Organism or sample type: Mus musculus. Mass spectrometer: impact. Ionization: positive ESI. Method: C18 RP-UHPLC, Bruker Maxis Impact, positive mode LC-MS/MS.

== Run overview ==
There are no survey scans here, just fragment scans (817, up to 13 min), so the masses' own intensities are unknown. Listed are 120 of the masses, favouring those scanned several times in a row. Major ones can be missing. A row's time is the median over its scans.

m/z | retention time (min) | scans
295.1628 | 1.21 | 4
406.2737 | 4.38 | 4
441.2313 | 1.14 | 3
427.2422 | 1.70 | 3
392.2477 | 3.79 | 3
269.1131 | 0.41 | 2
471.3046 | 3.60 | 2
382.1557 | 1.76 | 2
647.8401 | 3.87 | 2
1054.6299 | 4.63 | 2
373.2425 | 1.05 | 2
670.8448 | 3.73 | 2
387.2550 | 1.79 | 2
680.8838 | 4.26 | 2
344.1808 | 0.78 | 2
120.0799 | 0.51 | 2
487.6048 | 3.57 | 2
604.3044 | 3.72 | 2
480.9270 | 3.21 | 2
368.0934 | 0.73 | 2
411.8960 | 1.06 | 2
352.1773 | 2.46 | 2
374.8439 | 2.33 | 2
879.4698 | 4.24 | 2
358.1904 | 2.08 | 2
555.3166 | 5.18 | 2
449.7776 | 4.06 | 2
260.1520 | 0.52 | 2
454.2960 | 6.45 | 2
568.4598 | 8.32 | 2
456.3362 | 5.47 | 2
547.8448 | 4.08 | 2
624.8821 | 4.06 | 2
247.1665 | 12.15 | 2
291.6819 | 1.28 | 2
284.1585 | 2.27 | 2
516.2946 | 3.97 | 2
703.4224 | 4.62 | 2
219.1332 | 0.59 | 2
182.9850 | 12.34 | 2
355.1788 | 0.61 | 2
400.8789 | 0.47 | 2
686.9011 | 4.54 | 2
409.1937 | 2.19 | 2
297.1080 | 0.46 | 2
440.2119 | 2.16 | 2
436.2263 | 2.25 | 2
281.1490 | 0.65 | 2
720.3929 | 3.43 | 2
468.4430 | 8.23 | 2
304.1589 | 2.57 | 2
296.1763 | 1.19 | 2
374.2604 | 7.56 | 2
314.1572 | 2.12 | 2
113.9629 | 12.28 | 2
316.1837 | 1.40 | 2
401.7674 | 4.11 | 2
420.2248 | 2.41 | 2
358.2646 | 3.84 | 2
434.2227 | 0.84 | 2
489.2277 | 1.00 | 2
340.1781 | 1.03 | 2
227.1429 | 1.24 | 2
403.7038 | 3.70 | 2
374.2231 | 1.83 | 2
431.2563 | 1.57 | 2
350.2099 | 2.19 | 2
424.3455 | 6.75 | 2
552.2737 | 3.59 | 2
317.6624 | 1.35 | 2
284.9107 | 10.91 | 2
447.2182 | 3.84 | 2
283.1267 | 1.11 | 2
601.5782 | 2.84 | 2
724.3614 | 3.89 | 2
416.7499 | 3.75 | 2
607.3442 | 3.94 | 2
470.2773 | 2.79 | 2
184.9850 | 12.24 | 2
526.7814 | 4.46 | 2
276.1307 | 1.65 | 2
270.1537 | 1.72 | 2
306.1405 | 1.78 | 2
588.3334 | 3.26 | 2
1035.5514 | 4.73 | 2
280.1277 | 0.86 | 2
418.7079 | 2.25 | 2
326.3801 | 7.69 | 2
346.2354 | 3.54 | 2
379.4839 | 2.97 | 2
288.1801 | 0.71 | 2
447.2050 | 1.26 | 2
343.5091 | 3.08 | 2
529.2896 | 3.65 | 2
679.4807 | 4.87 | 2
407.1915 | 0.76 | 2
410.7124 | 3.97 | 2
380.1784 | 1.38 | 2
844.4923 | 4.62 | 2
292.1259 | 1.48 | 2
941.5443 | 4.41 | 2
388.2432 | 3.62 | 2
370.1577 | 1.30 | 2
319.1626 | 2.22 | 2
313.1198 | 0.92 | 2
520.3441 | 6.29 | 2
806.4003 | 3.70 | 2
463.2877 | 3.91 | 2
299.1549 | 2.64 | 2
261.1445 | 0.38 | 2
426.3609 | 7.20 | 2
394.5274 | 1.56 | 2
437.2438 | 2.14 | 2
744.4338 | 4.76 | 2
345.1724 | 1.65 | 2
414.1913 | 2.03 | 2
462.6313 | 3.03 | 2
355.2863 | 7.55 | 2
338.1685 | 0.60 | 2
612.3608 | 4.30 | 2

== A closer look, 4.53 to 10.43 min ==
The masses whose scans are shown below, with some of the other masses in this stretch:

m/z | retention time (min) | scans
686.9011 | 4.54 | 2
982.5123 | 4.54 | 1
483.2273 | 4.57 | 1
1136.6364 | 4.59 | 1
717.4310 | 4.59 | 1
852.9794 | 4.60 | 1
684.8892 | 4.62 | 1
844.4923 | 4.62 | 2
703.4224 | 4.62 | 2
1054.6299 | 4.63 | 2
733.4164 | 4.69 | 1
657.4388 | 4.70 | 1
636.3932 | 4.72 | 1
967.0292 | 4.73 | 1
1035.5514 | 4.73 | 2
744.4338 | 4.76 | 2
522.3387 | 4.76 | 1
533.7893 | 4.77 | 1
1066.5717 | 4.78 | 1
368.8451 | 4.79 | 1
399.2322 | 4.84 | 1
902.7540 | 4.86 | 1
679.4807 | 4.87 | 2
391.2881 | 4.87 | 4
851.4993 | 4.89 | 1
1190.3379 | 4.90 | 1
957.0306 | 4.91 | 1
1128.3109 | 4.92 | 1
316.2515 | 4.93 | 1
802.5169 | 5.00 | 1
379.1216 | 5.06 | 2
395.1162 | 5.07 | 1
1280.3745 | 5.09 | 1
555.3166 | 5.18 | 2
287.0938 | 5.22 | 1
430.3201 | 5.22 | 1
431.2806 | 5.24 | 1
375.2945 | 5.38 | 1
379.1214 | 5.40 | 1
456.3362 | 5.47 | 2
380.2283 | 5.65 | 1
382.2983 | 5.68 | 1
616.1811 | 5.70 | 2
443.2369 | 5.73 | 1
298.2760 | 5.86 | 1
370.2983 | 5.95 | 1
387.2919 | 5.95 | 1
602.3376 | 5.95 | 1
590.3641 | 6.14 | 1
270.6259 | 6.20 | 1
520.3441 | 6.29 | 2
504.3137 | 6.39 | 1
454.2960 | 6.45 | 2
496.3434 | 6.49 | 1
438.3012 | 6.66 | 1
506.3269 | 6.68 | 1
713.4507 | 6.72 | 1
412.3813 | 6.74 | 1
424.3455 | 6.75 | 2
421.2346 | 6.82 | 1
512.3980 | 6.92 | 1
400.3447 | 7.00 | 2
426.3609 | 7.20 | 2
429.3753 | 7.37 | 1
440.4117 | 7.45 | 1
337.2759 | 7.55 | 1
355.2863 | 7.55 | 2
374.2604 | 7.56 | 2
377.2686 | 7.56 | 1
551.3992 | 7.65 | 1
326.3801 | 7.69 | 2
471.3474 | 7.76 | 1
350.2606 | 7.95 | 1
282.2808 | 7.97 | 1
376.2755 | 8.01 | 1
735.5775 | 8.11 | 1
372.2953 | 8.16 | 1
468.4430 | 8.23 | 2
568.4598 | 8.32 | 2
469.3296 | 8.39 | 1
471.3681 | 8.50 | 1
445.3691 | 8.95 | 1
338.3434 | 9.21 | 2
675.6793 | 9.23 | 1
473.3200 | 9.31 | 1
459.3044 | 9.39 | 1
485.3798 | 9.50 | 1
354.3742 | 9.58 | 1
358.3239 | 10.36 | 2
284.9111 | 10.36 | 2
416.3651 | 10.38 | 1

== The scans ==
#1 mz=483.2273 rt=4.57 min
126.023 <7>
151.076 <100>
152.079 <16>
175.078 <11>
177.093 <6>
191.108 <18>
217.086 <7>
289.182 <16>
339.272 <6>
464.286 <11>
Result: C24H35O10+; most likely C24H34O10 as [M+H]+. No structure assigned. Estimated probability 0.89.
Assigned peaks: m/z 151.076 C9H11O2+ | m/z 191.108 C12H15O2+ | m/z 217.086 C13H13O3+ | m/z 289.182 C18H25O3+

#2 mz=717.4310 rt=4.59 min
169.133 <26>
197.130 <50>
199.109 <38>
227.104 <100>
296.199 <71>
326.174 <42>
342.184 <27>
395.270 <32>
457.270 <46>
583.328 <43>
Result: No confident match or formula.

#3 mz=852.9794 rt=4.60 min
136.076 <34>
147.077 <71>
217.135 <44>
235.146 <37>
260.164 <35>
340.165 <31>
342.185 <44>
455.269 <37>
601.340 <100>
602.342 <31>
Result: By mass alone: 136.076 C8H10NO+.

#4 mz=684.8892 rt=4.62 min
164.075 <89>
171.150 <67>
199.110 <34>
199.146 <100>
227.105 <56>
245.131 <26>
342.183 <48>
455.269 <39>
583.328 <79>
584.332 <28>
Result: By mass alone: 171.150 C9H19N2O+.

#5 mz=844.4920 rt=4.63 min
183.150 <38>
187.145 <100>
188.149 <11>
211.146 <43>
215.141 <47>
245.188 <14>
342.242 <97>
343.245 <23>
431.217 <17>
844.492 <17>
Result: Unassigned.

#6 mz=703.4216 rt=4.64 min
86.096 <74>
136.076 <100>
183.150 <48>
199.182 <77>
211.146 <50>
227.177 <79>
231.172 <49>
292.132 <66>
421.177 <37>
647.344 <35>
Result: By mass alone: 86.096 C5H12N+.

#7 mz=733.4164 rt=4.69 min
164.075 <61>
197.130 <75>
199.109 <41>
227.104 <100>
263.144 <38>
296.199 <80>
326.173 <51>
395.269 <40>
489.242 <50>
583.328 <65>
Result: No confident match or formula.

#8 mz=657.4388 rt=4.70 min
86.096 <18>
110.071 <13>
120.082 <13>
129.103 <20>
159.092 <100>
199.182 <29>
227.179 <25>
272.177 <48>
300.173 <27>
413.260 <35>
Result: C35H57N6O6+; most likely C35H56N6O6 as [M+H]+. No structure assigned. Estimated probability 0.90.
Assigned peaks: m/z 86.096 C5H12N+ | m/z 110.071 C5H8N3+ | m/z 159.092 C10H11N2+ | m/z 199.182 C11H23N2O+ | m/z 227.179 C17H23+ | m/z 272.177 C16H22N3O+ | m/z 300.173 C17H22N3O2+

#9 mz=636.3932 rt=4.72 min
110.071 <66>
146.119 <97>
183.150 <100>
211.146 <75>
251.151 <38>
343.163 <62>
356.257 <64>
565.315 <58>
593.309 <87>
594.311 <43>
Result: By mass alone: 146.119 C7H16NO2+.

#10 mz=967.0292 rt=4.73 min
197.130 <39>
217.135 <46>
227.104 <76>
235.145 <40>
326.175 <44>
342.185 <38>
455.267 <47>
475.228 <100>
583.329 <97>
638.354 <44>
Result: No annotation.

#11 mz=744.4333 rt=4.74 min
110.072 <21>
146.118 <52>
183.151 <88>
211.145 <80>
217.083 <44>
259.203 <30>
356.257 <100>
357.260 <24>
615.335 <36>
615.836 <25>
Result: No confident match or formula.

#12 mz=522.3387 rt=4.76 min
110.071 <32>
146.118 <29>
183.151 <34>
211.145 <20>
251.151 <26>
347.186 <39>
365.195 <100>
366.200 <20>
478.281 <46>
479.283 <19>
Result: By mass alone: 146.118 C7H16NO2+, 110.071 C5H8N3+.

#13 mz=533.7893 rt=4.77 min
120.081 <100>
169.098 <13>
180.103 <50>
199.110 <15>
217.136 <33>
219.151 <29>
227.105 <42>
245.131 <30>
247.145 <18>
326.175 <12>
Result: Not annotated.

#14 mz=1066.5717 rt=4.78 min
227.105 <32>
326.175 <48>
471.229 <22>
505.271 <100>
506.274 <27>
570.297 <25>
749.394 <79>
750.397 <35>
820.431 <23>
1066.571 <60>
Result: C56H76N9O12+; most likely C56H75N9O12 as [M+H]+. No structure assigned. Estimated probability 0.73. Likely class: Carboxylic acids and derivatives.
Chance of each structure for C56H75N9O12 [M+H]+: COC(=O)C(Cc1ccccc1)NC(=O)C(NC(=O)C(CCC(=O)O)NC(=O)C1CCCN1C(=O)C(Cc1ccccc1)NC(=O)C1CCCN1C(=O)C(C)NC(=O)C(NC(=O)C(N)Cc1ccccc1)C(C)C)C(C)C (in silico) (15%) | not listed (85%)
Assigned peaks: m/z 227.105 C11H11N6+ | m/z 1066.571 C56H76N9O12+ (precursor)

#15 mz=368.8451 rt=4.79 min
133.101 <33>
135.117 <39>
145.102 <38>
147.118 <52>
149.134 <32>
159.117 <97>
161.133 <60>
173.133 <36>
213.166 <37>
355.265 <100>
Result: By mass alone: 161.133 C12H17+, 159.117 C12H15+, 149.134 C11H17+, 147.118 C11H15+, 145.102 C11H13+, 135.117 C10H15+, 133.101 C10H13+.

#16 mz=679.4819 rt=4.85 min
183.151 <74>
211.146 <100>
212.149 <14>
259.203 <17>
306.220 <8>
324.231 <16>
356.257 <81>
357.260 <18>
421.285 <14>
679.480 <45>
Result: C35H63N6O7+; most likely C35H62N6O7 as [M+H]+. No structure assigned. Estimated probability 0.77.
Assigned peaks: m/z 183.151 C10H19N2O+ | m/z 211.146 C11H19N2O2+ | m/z 259.203 C13H27N2O3+ | m/z 306.220 C17H28N3O2+ | m/z 421.285 C22H37N4O4+ | m/z 679.480 C35H63N6O7+ (precursor)

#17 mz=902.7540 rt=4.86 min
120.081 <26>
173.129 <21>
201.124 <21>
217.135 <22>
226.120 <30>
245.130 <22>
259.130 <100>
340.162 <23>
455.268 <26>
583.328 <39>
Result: No annotation.

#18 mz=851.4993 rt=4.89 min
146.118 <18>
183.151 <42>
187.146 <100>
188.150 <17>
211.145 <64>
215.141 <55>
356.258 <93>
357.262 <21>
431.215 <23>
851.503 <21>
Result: Not annotated.

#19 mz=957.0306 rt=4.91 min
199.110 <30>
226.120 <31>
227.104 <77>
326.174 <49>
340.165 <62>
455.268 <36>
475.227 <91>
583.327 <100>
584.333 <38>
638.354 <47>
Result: No annotation.

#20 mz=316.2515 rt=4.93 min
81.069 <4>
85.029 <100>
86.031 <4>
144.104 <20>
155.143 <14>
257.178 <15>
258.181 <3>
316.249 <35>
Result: Ion formula probably C17H34NO4+. The call may need more than this one scan. Estimated probability 0.60.
Assigned peaks: m/z 85.029 C4H5O2+ | m/z 155.143 C10H19O+ | m/z 316.249 C17H34NO4+ (precursor)

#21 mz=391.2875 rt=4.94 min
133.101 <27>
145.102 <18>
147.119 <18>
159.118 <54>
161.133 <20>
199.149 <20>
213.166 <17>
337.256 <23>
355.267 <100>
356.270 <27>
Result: C24H39O4+; most likely C24H38O4 as [M+H]+. No structure assigned. Estimated probability 0.80. Likely class: Steroids and steroid derivatives.
Chance of each structure for C24H38O4 [M+H]+: 3beta,6beta-Dihydroxychol-4-en-24-oic Acid, CC(CCC(=O)O)C1CCC2C3CC(O)C4=CC(O)CCC4(C)C3CCC12C (6%) | 3beta,7beta-Dihydroxychol-5-en-24-oic Acid, CC(CCC(=O)O)C1CCC2C3C(O)C=C4CC(O)CCC4(C)C3CCC12C (6%) | not listed (88%)
Assigned peaks: m/z 133.101 C10H13+ | m/z 145.102 C11H13+ | m/z 159.118 C12H15+ | m/z 161.133 C12H17+ | m/z 199.149 C15H19+ | m/z 337.256 C24H33O+ loss of 3 H2O

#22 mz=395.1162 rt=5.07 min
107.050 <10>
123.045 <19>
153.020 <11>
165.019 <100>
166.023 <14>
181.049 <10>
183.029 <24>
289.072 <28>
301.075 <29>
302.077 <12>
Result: Tentatively O=C1CC(c2ccc(O)c(O)c2)Oc2cc(O)c(Cc3ccccc3O)c(O)c21 or a related isomer (C22H18O7, [M+H]+). Estimated probability 0.50. Likely class: Diarylheptanoids.
Chance of each structure for C22H18O7 [M+H]+: O=C1CC(c2ccc(O)c(O)c2)Oc2cc(O)c(Cc3ccccc3O)c(O)c21 (38%) | not listed (62%)
Assigned peaks: m/z 107.050 C7H7O+ | m/z 123.045 C7H7O2+ | m/z 165.019 C8H5O4+ | m/z 181.049 C9H9O4+ | m/z 183.029 C8H7O5+ | m/z 289.072 C15H13O6+

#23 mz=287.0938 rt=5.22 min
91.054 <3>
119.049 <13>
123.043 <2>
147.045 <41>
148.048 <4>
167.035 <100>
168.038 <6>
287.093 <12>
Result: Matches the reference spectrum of Sakuranetin. Formula C16H14O5, ion [M+H]+, structure C1(=O)CC(c2ccc(O)cc2)Oc2cc(OC)cc(O)c21.
Assigned peaks: m/z 91.054 C7H7+ benzyl/tropylium | m/z 119.049 C8H7O+ | m/z 123.043 C7H7O2+ | m/z 147.045 C9H7O2+ | m/z 167.035 C8H7O4+ | m/z 287.093 C16H15O5+ (precursor)

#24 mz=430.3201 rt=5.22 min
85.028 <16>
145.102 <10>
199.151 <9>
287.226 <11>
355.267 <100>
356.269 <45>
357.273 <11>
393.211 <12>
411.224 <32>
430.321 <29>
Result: Ion formula probably C23H44NO6+. A better scan would help confirm this. Some main peaks are unassigned, so the spectrum may be mixed.

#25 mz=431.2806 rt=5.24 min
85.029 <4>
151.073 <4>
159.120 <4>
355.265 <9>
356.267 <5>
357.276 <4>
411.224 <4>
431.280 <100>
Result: [M+Na]+ of C24H40O5; probably cholic acid, CC(CCC(=O)O)C1CCC2C3C(O)CC4CC(O)CCC4(C)C3CC(O)C12C or a near isomer. Estimated probability 0.83.
Chance of each structure for C24H40O5 [M+Na]+: cholic acid, CC(CCC(=O)O)C1CCC2C3C(O)CC4CC(O)CCC4(C)C3CC(O)C12C (23%) | 1,3,12-Trihydroxycholan-24-oic acid, CC(CCC(=O)O)C1CCC2C3CCC4CC(O)CC(O)C4(C)C3CC(O)C12C (12%) | 3alpha,11beta,12beta-Trihydroxy-5beta-cholan-24-oic Acid, CC(CCC(=O)O)C1CCC2C3CCC4CC(O)CCC4(C)C3C(O)C(O)C12C (11%) | CC(CCC(=O)O)C1CC(O)C2C3CCC4CC(O)CCC4(C)C3C(O)CC12C (9%) | Cygnocholic acid, CC(CCC(=O)O)C1CC(O)C2C3C(O)CC4CC(O)CCC4(C)C3CCC12C (5%) | not listed (40%)
Assigned peaks: m/z 85.029 C4H5O2+ | m/z 151.073 C7H12NaO2+ | m/z 355.265 C24H35O2+ | m/z 357.276 C22H38NaO2+ loss of C2H2O3 | m/z 431.280 C24H40NaO5+ (precursor)

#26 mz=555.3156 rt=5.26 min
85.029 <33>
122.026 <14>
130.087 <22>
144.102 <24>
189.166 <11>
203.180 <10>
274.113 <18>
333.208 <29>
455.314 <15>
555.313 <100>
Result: By mass alone: 85.029 C4H5O2+.

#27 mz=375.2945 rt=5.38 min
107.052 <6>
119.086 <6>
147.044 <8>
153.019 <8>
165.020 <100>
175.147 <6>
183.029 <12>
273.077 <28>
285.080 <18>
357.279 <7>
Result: Ion formula C24H39O3+; adduct and structure open. A better scan would help confirm this. Some main peaks are unassigned, so the spectrum may be mixed.

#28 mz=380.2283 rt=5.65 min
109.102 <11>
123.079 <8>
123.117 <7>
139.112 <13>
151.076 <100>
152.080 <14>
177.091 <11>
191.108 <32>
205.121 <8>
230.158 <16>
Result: C21H34NO3S+; most likely C21H33NO3S as [M+H]+. No structure assigned. Estimated probability 0.90.
Chance of each structure for C21H33NO3S [M+H]+: CSCCNC(=O)C(C)CCCC1(C)CCc2cc(O)c(C)c(C)c2O1 (in silico) (20%) | not listed (80%)
Assigned peaks: m/z 109.102 C8H13+ | m/z 123.117 C9H15+ | m/z 139.112 C9H15O+ | m/z 151.076 C9H11O2+ | m/z 177.091 C11H13O2+ | m/z 191.108 C12H15O2+ | m/z 230.158 C12H24NOS+

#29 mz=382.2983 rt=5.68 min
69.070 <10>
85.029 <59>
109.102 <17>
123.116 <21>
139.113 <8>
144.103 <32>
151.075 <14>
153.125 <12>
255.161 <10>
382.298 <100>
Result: Ion formula C22H40NO4+; adduct and structure open. Estimated probability 1.00.
Assigned peaks: m/z 69.070 C5H9+ | m/z 85.029 C4H5O2+ | m/z 109.102 C8H13+ | m/z 139.113 C9H15O+ | m/z 144.103 C7H14NO2+ | m/z 151.075 C9H11O2+ | m/z 255.161 C14H23O4+ | m/z 382.298 C22H40NO4+ (precursor)

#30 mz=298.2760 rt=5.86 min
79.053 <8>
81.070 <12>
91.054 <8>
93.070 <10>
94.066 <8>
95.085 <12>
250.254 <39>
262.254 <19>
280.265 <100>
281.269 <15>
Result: A weak lead: SPB 18:2;O2, C18H35NO2, [M+H]+. Estimated probability 0.57.
Assigned peaks: m/z 79.053 C6H7+ | m/z 81.070 C6H9+ | m/z 91.054 C7H7+ | m/z 93.070 C7H9+ | m/z 94.066 C6H8N+ | m/z 95.085 C7H11+ | m/z 250.254 C17H32N+ loss of CH4O2 | m/z 262.254 C18H32N+ loss of 2 H2O | m/z 280.265 C18H34NO+ loss of H2O

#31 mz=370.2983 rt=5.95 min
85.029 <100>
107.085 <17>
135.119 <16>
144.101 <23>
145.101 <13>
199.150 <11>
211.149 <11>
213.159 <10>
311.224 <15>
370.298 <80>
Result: A weak lead: CAR 14:1, C21H40NO4, [M]+. Estimated probability 0.58.
Assigned peaks: m/z 85.029 C4H5O2+ | m/z 107.085 C8H11+ | m/z 145.101 C11H13+ | m/z 199.150 C15H19+ | m/z 311.224 C18H31O4+ loss of C3H9N | m/z 370.298 C21H40NO4+ (precursor)

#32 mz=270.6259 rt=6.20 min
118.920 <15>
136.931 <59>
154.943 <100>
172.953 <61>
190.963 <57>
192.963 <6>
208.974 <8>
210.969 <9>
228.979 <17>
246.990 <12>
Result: Reads as inorganic or metal-containing ion. Estimated probability 0.80.

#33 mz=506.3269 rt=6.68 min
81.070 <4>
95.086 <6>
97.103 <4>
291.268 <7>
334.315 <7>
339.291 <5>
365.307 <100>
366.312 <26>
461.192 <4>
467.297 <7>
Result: Lipid: LPE 20:2 (C25H48NO7P, [M+H]+).
Assigned peaks: m/z 95.086 C7H11+ | m/z 291.268 C20H35O+ | m/z 339.291 C21H39O3+ | m/z 365.307 C23H41O3+

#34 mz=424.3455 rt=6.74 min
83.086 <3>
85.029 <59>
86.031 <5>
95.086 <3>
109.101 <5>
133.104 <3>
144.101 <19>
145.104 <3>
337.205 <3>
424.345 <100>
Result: Ion formula C25H46NO4+; adduct and structure open. Estimated probability 1.00.
Assigned peaks: m/z 83.086 C6H11+ | m/z 85.029 C4H5O2+ | m/z 95.086 C7H11+ | m/z 109.101 C8H13+ | m/z 144.101 C7H14NO2+ | m/z 424.345 C25H46NO4+ (precursor)

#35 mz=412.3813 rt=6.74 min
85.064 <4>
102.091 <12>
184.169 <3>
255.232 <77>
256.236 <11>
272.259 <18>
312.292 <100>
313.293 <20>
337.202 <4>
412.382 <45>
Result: C25H50NO3+; most likely C25H49NO3 as [M+H]+. No structure assigned. Estimated probability 0.89. Likely class: Fatty Acyls.
Chance of each structure for C25H49NO3 [M+H]+: CCCCCCCCCCCCCC(=O)OCCN1C(C)(C)CC(O)CC1(C)C (in silico) (18%) | not listed (82%)
Assigned peaks: m/z 102.091 C5H12NO+ | m/z 255.232 C16H31O2+ | m/z 272.259 C16H34NO2+ | m/z 312.292 C19H38NO2+ | m/z 412.382 C25H50NO3+ (precursor)

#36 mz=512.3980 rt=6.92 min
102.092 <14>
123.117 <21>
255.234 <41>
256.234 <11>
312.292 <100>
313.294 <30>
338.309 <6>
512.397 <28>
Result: C29H54NO6+; most likely C29H53NO6 as [M+H]+. No structure assigned. Estimated probability 0.75.
Chance of each structure for C29H53NO6 [M+H]+: CCCCCCCCCCCCCC(=O)OCCN1C(C)(C)CC(OC(=O)CCC(=O)O)CC1(C)C (in silico) (17%) | not listed (83%)
Assigned peaks: m/z 102.092 C5H12NO+ | m/z 123.117 C9H15+ | m/z 255.234 C16H31O2+ | m/z 312.292 C19H38NO2+ | m/z 512.397 C29H54NO6+ (precursor)

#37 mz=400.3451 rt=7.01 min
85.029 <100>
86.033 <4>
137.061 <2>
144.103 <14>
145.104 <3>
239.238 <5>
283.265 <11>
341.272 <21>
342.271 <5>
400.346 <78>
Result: CAR 16:0, C23H45NO4, [M+H]+; acylcarnitine by its class-specific fragments.
Assigned peaks: m/z 85.029 C4H5O2+ | m/z 144.103 C7H14NO2+ | m/z 239.238 C16H31O+ | m/z 283.265 C18H35O2+ | m/z 341.272 C20H37O4+ loss of C3H9N | m/z 400.346 C23H46NO4+ (precursor)

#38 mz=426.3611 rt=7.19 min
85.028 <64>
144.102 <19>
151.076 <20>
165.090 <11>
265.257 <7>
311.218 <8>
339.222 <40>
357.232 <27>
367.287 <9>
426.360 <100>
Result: CAR 18:1, C25H47NO4, [M+H]+; acylcarnitine by its class-specific fragments.
Assigned peaks: m/z 85.028 C4H5O2+ | m/z 144.102 C7H14NO2+ | m/z 151.076 C9H11O2+ | m/z 367.287 C22H39O4+ loss of C3H9N | m/z 426.360 C25H48NO4+ (precursor)

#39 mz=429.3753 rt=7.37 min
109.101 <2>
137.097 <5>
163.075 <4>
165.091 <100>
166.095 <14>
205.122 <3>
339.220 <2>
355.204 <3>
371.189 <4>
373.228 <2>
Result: C29H49O2+; most likely C29H48O2 as [M+H]+. No structure assigned. Estimated probability 0.85. Likely class: Prenol lipids.
Chance of each structure for C29H48O2 [M+H]+: Cc1c(C)c2c(c(C)c1O)CCC(C)(C=CCC(C)CCCC(C)CCCC(C)C)O2 (19%) | Cc1c(C)c2c(c(C)c1O)CCC(C)(CCCC(C)CCCC(C)CCC1CC1C)O2 (5%) | C=C(C)C(CCC(C)CCCC(C)C)CCC1(C)CCc2c(C)c(O)c(C)c(C)c2O1 (4%) | CCCCCCCCCCCCCC=CCC1(C)CCc2c(C)c(O)c(C)c(C)c2O1 (3%) | not listed (69%)
Assigned peaks: m/z 137.097 C9H13O+ | m/z 163.075 C10H11O2+ | m/z 165.091 C10H13O2+

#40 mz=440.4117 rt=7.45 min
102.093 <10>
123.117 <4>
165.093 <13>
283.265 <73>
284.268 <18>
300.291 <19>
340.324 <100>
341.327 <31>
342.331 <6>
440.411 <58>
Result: C27H54NO3+; most likely C27H53NO3 as [M+H]+. No structure assigned. Estimated probability 0.93.
Chance of each structure for C27H53NO3 [M+H]+: CCCCCCCCCCCCCCCC(=O)OCCN1C(C)(C)CC(O)CC1(C)C (in silico) (20%) | not listed (80%)
Assigned peaks: m/z 123.117 C9H15+ | m/z 283.265 C18H35O2+ | m/z 300.291 C18H38NO2+ | m/z 340.324 C21H42NO2+ | m/z 440.411 C27H54NO3+ (precursor)

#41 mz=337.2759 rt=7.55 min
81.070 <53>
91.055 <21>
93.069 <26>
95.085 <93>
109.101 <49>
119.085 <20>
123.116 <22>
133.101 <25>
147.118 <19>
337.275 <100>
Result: A weak lead: MG 18:2, C21H38O4, [M+H-H2O]+. Estimated probability 0.58.
Assigned peaks: m/z 81.070 C6H9+ | m/z 91.055 C7H7+ | m/z 93.069 C7H9+ | m/z 95.085 C7H11+ | m/z 109.101 C8H13+ | m/z 133.101 C10H13+ | m/z 147.118 C11H15+ | m/z 337.275 C21H37O3+ (precursor)

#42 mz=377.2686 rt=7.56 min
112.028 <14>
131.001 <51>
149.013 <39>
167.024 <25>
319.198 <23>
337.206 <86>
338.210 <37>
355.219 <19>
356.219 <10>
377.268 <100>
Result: Ion formula C21H38NaO4+; adduct and structure open. Another ion of the same compound would help confirm this. Some main peaks are unassigned, so the spectrum may be mixed.

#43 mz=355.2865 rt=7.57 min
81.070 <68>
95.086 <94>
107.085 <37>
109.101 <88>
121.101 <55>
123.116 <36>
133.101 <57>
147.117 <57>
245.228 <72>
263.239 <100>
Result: Appears at about the same time as scan 41, and the two masses fit one molecule, C21H38O4, as [M+H-H2O]+ there and [M+H]+ here. The ion is then C21H39O4+.
Assigned peaks: m/z 81.070 C6H9+ | m/z 95.086 C7H11+ | m/z 107.085 C8H11+ | m/z 109.101 C8H13+ | m/z 121.101 C9H13+ | m/z 123.116 C9H15+ | m/z 133.101 C10H13+ | m/z 147.117 C11H15+ | m/z 245.228 C18H29+ | m/z 263.239 C18H31O+ loss of C3H8O3

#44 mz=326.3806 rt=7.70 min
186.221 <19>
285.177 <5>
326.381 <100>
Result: [M]+ of C22H48N; probably Didecyl-dimethylammonium, CCCCCCCCCC[N+](C)(C)CCCCCCCCCC or a near isomer. Estimated probability 0.76. Likely class: Organonitrogen compounds. A better scan would help confirm this.
Assigned peaks: m/z 186.221 C12H28N+ | m/z 326.381 C22H48N+ (precursor)

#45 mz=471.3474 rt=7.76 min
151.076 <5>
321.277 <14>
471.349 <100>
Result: Ion formula probably C28H48NaO4+. A better scan would help confirm this. Estimated probability 0.84.
Assigned peaks: m/z 151.076 C9H11O2+ | m/z 321.277 C19H38NaO2+ | m/z 471.349 C28H48NaO4+ (precursor)

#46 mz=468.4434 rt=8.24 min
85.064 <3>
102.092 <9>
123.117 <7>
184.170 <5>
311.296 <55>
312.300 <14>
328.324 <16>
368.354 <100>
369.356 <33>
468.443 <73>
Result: Tentatively CCCCCCCCCCCCCCCCCC(=O)OCCN1C(C)(C)CC(O)CC1(C)C or a related isomer (C29H57NO3, [M+H]+). Estimated probability 0.63. Likely class: Fatty Acyls.
Assigned peaks: m/z 102.092 C5H12NO+ | m/z 123.117 C9H15+ | m/z 184.170 C11H22NO+ | m/z 311.296 C20H39O2+ | m/z 368.354 C23H46NO2+ | m/z 468.443 C29H58NO3+ (precursor)

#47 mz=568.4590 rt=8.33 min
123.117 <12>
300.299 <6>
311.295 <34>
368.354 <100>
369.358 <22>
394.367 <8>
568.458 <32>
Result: C33H62NO6+; most likely C33H61NO6 as [M+H]+. No structure assigned. Estimated probability 0.84.
Chance of each structure for C33H61NO6 [M+H]+: CCCCCCCCCCCCCCCCCC(=O)OCCN1C(C)(C)CC(OC(=O)CCC(=O)O)CC1(C)C (in silico) (21%) | not listed (79%)
Assigned peaks: m/z 123.117 C9H15+ | m/z 311.295 C20H39O2+ | m/z 368.354 C23H46NO2+ | m/z 394.367 C25H48NO2+ | m/z 568.458 C33H62NO6+ (precursor)

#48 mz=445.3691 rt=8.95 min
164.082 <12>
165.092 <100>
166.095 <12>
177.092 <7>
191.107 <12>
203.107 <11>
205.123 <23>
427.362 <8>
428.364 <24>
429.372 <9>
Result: C29H49O3+; most likely C29H48O3 as [M+H]+. No structure assigned. Estimated probability 0.85. Likely class: Prenol lipids.
Chance of each structure for C29H48O3 [M+H]+: Cc1c(C)c2c(c(C)c1O)CC(=O)C(C)(CCCC(C)CCCC(C)CCCC(C)C)O2 (17%) | Cc1c(C)c2c(c(C)c1O)CCC(C)(CCCC(C)CCCC(C)CCCC1(C)CO1)O2 (in silico) (6%) | not listed (77%)
Assigned peaks: m/z 165.092 C10H13O2+ | m/z 177.092 C11H13O2+ | m/z 191.107 C12H15O2+ | m/z 203.107 C13H15O2+ | m/z 205.123 C13H17O2+ | m/z 428.364 C29H48O2+•

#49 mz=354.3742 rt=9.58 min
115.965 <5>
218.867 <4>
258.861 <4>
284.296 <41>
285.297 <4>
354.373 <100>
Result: C23H48NO+; most likely C23H47NO as [M+H]+. No structure assigned. Estimated probability 0.78.
Chance of each structure for C23H47NO [M+H]+: amylamine-C18:0, CCCCCCCCCCCCCCCCCC(=O)NCCCCC (23%) | N-pentan-3-yloctadecanamide, CCCCCCCCCCCCCCCCCC(=O)NC(CC)CC (6%) | not listed (71%)
Assigned peaks: m/z 284.296 C18H38NO+ loss of C5H10 | m/z 354.373 C23H48NO+ (precursor)

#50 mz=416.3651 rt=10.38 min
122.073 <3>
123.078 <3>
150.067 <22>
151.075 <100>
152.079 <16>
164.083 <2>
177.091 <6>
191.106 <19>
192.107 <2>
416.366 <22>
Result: Tentative formulas, best first: C26H46N3O+ 0.11.

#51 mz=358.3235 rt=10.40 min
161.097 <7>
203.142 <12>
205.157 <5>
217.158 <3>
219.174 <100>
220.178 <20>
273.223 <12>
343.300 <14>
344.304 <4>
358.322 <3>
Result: Tentative formulas, best first: C23H40N3+ 0.27.

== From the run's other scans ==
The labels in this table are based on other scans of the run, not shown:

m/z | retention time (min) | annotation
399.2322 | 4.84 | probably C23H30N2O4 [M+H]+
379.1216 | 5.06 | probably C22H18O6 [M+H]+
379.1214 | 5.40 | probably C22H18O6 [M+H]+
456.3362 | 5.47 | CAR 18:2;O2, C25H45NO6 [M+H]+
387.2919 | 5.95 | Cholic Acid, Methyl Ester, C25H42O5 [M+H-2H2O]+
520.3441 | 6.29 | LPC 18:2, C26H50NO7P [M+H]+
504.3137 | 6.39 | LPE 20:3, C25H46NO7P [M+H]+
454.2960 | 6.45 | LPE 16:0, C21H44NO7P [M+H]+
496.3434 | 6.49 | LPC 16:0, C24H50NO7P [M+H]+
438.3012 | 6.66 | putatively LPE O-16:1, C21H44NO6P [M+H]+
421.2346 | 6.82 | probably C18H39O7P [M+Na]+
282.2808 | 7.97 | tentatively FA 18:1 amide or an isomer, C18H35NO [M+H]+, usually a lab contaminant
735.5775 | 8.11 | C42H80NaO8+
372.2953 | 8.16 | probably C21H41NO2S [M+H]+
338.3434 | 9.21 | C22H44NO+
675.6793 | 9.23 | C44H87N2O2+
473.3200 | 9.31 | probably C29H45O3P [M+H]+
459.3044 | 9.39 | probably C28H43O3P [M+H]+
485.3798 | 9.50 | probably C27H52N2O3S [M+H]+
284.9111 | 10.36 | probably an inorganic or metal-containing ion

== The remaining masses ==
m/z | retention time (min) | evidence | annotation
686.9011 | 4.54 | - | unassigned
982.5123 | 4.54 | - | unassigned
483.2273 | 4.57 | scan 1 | probably C24H34O10 [M+H]+
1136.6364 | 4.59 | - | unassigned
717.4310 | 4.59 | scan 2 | unassigned
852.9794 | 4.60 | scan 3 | unassigned
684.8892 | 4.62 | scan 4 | unassigned
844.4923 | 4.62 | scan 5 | unassigned
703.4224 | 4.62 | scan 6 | unassigned
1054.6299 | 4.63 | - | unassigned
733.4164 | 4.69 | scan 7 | unassigned
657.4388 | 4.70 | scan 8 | probably C35H56N6O6 [M+H]+
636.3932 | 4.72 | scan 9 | unassigned
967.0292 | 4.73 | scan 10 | unassigned
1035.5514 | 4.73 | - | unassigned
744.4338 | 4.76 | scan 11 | unassigned
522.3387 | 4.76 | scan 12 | unassigned
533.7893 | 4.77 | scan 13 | unassigned
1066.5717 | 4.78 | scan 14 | probably C56H75N9O12 [M+H]+
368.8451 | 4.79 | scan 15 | unassigned
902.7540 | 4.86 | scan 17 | unassigned
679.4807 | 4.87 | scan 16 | probably C35H62N6O7 [M+H]+
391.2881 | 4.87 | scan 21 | probably C24H38O4 [M+H]+
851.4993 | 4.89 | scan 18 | unassigned
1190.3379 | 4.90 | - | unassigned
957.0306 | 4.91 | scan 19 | unassigned
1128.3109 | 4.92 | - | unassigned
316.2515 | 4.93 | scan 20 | tentatively C17H34NO4+
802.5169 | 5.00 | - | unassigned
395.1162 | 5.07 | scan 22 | tentatively O=C1CC(c2ccc(O)c(O)c2)Oc2cc(O)c(Cc3ccccc3O)c(O)c21 or an isomer, C22H18O7 [M+H]+
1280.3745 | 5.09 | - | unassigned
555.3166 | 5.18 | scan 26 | unassigned
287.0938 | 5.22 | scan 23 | putatively Sakuranetin, C16H14O5 [M+H]+
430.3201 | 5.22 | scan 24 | tentatively C23H44NO6+ (the spectrum may be mixed)
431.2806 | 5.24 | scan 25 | likely cholic acid or an isomer, C24H40O5 [M+Na]+
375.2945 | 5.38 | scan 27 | probably C24H39O3+ (the spectrum may be mixed)
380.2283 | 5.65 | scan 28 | probably C21H33NO3S [M+H]+
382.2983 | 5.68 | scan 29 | C22H40NO4+
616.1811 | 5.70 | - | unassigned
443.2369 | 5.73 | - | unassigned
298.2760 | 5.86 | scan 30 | tentatively SPB 18:2;O2, C18H35NO2 [M+H]+
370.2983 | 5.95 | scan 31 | tentatively CAR 14:1, C21H40NO4 [M]+
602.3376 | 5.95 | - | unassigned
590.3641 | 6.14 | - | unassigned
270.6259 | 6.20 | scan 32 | probably an inorganic or metal-containing ion
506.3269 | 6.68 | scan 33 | LPE 20:2, C25H48NO7P [M+H]+
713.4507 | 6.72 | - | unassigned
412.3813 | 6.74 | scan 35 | probably C25H49NO3 [M+H]+
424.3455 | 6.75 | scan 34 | C25H46NO4+
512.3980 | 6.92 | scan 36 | probably C29H53NO6 [M+H]+
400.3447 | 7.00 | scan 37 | CAR 16:0, C23H45NO4 [M+H]+
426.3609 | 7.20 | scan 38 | CAR 18:1, C25H47NO4 [M+H]+
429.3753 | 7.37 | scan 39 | probably C29H48O2 [M+H]+
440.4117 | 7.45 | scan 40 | probably C27H53NO3 [M+H]+
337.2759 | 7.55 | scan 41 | tentatively MG 18:2, C21H38O4 [M+H-H2O]+
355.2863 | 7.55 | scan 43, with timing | probably [M+H]+ of the molecule that gives 337.2759 (tentatively MG 18:2)
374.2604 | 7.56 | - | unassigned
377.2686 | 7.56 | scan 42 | probably C21H38NaO4+ (the spectrum may be mixed)
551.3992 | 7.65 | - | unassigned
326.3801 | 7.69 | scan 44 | likely Didecyl-dimethylammonium or an isomer, C22H48N [M]+, usually a lab contaminant
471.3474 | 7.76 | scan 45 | tentatively C28H48NaO4+
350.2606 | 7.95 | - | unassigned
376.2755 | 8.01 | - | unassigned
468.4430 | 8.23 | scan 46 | tentatively CCCCCCCCCCCCCCCCCC(=O)OCCN1C(C)(C)CC(O)CC1(C)C or an isomer, C29H57NO3 [M+H]+, usually a lab contaminant
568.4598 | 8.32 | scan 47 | probably C33H61NO6 [M+H]+
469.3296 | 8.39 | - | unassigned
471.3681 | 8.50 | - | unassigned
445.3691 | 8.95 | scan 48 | probably C29H48O3 [M+H]+
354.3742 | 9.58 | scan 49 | probably C23H47NO [M+H]+
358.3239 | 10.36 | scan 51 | unassigned
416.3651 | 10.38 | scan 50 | unassigned

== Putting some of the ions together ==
- At 7.55 min, 2 masses probably come from one molecule, tentatively MG 18:2 (C21H38O4): 337.2759 [M+H-H2O]+ and 355.2863 [M+H]+.